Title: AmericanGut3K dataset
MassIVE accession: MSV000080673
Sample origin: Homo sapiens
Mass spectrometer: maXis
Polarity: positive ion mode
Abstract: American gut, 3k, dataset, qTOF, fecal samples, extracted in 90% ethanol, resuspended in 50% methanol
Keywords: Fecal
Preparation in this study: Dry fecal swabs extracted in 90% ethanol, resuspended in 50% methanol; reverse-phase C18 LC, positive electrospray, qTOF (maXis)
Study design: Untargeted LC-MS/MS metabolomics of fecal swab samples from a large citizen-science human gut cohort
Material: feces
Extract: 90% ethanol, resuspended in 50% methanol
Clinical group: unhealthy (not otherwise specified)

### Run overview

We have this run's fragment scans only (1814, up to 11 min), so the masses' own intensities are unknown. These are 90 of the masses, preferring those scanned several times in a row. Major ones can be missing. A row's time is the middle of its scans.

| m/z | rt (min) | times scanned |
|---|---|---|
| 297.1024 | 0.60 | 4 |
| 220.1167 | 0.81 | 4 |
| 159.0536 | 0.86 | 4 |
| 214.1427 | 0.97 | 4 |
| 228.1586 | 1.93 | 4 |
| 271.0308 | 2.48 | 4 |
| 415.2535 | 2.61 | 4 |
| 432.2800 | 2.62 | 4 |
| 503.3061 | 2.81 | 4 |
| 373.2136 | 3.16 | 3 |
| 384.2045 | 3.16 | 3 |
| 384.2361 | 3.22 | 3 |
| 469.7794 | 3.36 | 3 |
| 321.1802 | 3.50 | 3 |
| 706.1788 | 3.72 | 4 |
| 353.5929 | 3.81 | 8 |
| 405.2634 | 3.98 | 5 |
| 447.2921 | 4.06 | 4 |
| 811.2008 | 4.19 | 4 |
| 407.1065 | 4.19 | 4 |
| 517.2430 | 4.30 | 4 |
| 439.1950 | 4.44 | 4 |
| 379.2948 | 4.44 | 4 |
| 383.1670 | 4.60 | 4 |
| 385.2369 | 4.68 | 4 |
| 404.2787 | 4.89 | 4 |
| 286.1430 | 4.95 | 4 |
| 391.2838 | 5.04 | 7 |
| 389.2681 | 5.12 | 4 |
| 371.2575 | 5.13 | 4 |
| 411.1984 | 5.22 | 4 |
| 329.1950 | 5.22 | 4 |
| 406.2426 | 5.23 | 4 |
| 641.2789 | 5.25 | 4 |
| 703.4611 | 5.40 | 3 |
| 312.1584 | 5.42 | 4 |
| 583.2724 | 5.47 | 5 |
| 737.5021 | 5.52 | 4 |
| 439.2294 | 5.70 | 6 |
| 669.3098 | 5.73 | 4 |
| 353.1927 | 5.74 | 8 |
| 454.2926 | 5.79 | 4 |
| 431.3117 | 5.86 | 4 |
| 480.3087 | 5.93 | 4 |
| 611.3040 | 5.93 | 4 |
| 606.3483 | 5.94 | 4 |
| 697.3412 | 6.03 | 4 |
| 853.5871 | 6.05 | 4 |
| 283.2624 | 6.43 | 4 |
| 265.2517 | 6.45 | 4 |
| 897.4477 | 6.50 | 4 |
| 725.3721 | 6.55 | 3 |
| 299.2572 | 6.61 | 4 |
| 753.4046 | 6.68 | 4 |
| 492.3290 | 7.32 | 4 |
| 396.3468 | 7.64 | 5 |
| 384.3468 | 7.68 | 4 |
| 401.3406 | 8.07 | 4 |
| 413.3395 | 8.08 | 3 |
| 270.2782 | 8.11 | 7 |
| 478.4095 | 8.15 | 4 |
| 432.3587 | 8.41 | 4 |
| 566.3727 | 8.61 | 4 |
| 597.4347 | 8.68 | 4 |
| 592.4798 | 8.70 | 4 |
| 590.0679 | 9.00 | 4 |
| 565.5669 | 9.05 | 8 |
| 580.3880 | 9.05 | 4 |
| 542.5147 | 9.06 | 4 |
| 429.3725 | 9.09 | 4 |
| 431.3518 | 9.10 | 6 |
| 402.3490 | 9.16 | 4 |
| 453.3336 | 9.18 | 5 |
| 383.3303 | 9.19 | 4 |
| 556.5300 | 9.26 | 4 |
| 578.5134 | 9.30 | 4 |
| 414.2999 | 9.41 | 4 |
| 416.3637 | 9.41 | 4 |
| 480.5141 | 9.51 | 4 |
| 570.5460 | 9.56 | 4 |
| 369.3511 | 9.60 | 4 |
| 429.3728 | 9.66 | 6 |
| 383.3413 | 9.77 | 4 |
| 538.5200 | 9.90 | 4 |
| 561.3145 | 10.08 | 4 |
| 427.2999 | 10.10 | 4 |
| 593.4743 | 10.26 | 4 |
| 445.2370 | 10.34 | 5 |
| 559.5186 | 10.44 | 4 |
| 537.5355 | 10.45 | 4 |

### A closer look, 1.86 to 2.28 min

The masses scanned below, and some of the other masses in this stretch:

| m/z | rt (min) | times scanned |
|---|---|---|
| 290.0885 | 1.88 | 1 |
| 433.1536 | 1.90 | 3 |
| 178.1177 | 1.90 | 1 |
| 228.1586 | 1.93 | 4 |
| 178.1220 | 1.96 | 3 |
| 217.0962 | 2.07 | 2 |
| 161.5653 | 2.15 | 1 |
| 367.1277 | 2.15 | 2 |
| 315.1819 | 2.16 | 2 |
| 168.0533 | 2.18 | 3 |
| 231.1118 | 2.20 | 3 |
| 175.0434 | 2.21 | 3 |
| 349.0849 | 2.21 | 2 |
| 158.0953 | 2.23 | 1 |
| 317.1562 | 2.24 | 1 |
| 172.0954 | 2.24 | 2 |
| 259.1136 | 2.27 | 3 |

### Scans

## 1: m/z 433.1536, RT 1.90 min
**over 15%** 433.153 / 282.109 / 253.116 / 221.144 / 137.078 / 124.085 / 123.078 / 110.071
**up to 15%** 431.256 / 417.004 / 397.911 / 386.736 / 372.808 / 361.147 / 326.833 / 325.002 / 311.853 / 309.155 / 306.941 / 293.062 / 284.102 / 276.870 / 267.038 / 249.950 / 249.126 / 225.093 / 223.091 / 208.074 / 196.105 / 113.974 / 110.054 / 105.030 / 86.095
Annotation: Small ions: 86.095 C5H12N+. Tentative formulas, best first: C20H25N4O5S+ 0.22. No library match.

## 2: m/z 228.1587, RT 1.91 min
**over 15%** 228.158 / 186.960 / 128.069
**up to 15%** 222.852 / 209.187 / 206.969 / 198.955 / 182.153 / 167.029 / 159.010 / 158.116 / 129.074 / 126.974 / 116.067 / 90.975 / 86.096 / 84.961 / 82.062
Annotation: Best ion formula, uncertain: C12H22NO3+. Confidence 0.85.
Peak formulas, by exact mass:
m/z 228.158 C12H22NO3+ (precursor)
m/z 182.153 C11H20NO+
m/z 158.116 C8H16NO2+
m/z 128.069 C6H10NO2+
m/z 86.096 C5H12N+

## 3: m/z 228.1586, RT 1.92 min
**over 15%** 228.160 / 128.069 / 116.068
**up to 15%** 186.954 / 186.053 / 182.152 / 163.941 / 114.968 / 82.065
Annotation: Precursor loses CH2O2 to 182.152. Tentative formulas, best first: C12H22NO3+ 0.72. Top candidate: [M+H]+ of C12H21NO3. If C12H22NO3+: peaks explained: 182.152 C11H20NO+, 128.069 C6H10NO2+, 82.065 C5H8N+. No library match.

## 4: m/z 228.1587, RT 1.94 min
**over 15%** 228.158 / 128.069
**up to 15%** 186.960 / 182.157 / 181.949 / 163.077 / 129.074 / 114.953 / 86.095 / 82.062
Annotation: Ion C12H22NO3+, likely [M+H]+ of C12H21NO3; structure open. A better scan would help confirm this. Confidence 0.82.
Peak formulas, by exact mass:
m/z 228.158 C12H22NO3+ (precursor)
m/z 128.069 C6H10NO2+
m/z 86.095 C5H12N+

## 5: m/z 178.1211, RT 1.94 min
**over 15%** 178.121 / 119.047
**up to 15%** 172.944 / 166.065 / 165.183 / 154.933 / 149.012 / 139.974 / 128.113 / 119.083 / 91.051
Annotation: Ion formula C11H16NO+; adduct and structure open. A better scan would help confirm this.

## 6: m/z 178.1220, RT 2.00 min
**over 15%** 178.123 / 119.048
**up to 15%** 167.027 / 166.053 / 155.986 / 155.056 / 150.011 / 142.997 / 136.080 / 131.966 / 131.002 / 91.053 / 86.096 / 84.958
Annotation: Precursor loses C3H9N to 119.048. Small ions: 86.096 C5H12N+. Commonly read as 86.096 (leucine or isoleucine immonium), though other structures fit. Formula: undetermined. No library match.

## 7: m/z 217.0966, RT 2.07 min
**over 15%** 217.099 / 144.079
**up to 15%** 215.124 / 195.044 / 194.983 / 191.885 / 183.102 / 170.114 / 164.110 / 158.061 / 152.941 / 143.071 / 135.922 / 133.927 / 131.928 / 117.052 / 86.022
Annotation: Tentative formulas, best first: C12H13N2O2+ 0.50. Top candidate: [M+H]+ of C12H12N2O2. If C12H13N2O2+: assigned product ions: 144.079 C10H10N+, 86.022 C3H4NO2+. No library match.

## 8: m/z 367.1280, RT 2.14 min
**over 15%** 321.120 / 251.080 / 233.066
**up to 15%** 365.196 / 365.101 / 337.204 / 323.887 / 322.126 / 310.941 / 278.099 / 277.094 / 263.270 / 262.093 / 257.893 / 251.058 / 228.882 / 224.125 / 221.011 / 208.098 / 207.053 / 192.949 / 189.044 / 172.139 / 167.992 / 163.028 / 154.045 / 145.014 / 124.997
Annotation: Ion C20H19N2O5+, likely [M+H]+ of C20H18N2O5; structure open. A better scan would help confirm this. Confidence 0.74.
Peak formulas, by exact mass:
m/z 321.120 C19H17N2O3+
m/z 278.099 C14H16NO5+
m/z 277.094 C17H13N2O2+
m/z 251.080 C15H11N2O2+
m/z 207.053 C13H7N2O+
m/z 124.997 C4HN2O3+

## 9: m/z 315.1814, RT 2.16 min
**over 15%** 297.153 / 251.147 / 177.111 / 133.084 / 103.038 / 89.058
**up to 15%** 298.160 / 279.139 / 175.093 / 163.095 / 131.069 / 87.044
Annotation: Probably not a sample metabolite as such: magnesium adduct ion, MgC15H31O3S+. Confidence 0.50.

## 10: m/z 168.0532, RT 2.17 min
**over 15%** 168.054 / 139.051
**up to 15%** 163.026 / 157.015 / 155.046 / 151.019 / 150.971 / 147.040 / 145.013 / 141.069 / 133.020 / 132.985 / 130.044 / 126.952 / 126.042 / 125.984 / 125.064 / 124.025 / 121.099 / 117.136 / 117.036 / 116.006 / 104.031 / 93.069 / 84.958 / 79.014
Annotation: Precursor loses C2H2O to 126.042. Formula: undetermined. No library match.

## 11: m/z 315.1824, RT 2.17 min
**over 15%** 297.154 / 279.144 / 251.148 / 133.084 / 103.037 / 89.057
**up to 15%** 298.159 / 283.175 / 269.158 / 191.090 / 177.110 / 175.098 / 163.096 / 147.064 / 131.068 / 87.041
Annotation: Probably not a sample metabolite as such: magnesium adduct ion, MgC15H31O3S+. Confidence 0.50.

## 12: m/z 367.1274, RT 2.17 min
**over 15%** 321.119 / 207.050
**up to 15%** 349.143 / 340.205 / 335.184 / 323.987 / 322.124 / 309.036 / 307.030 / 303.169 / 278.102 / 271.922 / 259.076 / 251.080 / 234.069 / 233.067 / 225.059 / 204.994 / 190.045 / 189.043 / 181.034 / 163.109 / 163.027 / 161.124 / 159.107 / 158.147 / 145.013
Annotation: Best ion formula, uncertain: C20H19N2O5+. A better scan would help confirm this. Confidence 0.81.
Peak formulas, by exact mass:
m/z 321.119 C19H17N2O3+
m/z 251.080 C15H11N2O2+
m/z 145.013 C5H5O5+

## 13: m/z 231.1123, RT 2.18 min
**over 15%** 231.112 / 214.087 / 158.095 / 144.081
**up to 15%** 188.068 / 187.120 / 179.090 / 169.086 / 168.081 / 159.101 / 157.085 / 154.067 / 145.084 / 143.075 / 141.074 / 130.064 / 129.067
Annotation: [M+H]+ of C13H14N2O2, probably Tetrahydroharman-3-carboxylic acid, CC1NC(C(=O)O)Cc2c1[nH]c1ccccc21. Confidence 0.80. Class: Harmala alkaloids. A better scan would help confirm this.
Peak formulas, by exact mass:
m/z 231.112 C13H15N2O2+ (precursor)
m/z 188.068 C11H10NO2+
m/z 187.120 C12H15N2+
m/z 158.095 C11H12N+
m/z 130.064 C9H8N+ indolylmethyl (quinolinium)
Possible structures for C13H14N2O2 [M+H]+ (probability):
Tetrahydroharman-3-carboxylic acid, CC1NC(C(=O)O)Cc2c1[nH]c1ccccc21 (0.80)
other (0.20)

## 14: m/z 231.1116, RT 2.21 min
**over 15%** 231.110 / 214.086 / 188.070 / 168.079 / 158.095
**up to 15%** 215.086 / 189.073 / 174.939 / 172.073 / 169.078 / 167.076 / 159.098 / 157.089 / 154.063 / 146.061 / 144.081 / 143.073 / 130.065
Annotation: Formula C13H14N2O2, ion [M+H]+. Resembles Tetrahydroharman-3-carboxylic acid (CC1NC(C(=O)O)Cc2c1[nH]c1ccccc21) but not peak for peak; possibly an isomer.
Peak formulas, by exact mass:
m/z 231.110 C13H15N2O2+ (precursor)
m/z 214.086 C13H12NO2+
m/z 188.070 C11H10NO2+
m/z 168.079 C12H10N+
m/z 158.095 C11H12N+
m/z 154.063 C11H8N+
m/z 130.065 C9H8N+

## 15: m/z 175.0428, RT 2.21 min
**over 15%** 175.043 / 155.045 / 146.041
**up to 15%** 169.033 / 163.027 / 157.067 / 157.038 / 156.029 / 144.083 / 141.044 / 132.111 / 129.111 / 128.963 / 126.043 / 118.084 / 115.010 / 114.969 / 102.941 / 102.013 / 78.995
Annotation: Formula: undetermined. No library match.

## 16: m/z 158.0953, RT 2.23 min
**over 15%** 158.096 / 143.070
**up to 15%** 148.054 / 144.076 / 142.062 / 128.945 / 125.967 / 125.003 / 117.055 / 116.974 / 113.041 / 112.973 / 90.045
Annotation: Ion formula C11H12N+; adduct and structure open. A better scan would help confirm this.

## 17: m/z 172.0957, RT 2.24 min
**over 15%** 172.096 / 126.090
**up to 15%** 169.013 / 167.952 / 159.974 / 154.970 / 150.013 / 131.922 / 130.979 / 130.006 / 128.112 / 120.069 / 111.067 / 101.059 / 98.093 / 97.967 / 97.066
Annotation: Tentatively Levetiracetam acid, CCC(C(=O)O)N1CCCC1=O (C8H13NO3, [M+H]+). Confidence 0.52. Class: Carboxylic acids and derivatives.
Peak formulas, by exact mass:
m/z 172.096 C8H14NO3+ (precursor)
m/z 126.090 C7H12NO+
m/z 101.059 C5H9O2+
Possible structures for C8H13NO3 [M+H]+ (probability):
Levetiracetam acid, CCC(C(=O)O)N1CCCC1=O (0.52)
other (0.48)

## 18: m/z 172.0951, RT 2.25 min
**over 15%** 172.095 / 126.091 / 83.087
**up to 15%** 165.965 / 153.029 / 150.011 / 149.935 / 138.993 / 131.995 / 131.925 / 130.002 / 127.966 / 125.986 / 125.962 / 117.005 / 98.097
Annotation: Ion formula C8H14NO3+; adduct and structure open. A better scan would help confirm this.

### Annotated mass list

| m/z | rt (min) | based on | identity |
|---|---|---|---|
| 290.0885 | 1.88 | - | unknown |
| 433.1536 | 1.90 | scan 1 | unknown |
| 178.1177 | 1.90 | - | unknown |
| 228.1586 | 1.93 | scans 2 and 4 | probably C12H21NO3 [M+H]+ |
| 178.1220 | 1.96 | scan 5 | probably C11H16NO+ |
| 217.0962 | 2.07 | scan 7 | unknown |
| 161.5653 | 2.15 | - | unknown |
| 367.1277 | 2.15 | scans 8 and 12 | probably C20H18N2O5 [M+H]+ |
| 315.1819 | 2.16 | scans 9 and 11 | probably a magnesium adduct ion, in a PEG-type series, so probably a contaminant |
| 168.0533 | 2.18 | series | probably an ethoxylated polymer, in a series with steps of C2H4O |
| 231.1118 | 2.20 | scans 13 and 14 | likely Tetrahydroharman-3-carboxylic acid, C13H14N2O2 [M+H]+ |
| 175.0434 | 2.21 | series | probably an ethoxylated polymer, in a series with steps of C2H4O |
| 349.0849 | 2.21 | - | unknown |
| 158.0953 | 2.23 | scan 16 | probably C11H12N+ |
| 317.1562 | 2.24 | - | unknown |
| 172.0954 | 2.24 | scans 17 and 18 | tentatively Levetiracetam acid, C8H13NO3 [M+H]+ |
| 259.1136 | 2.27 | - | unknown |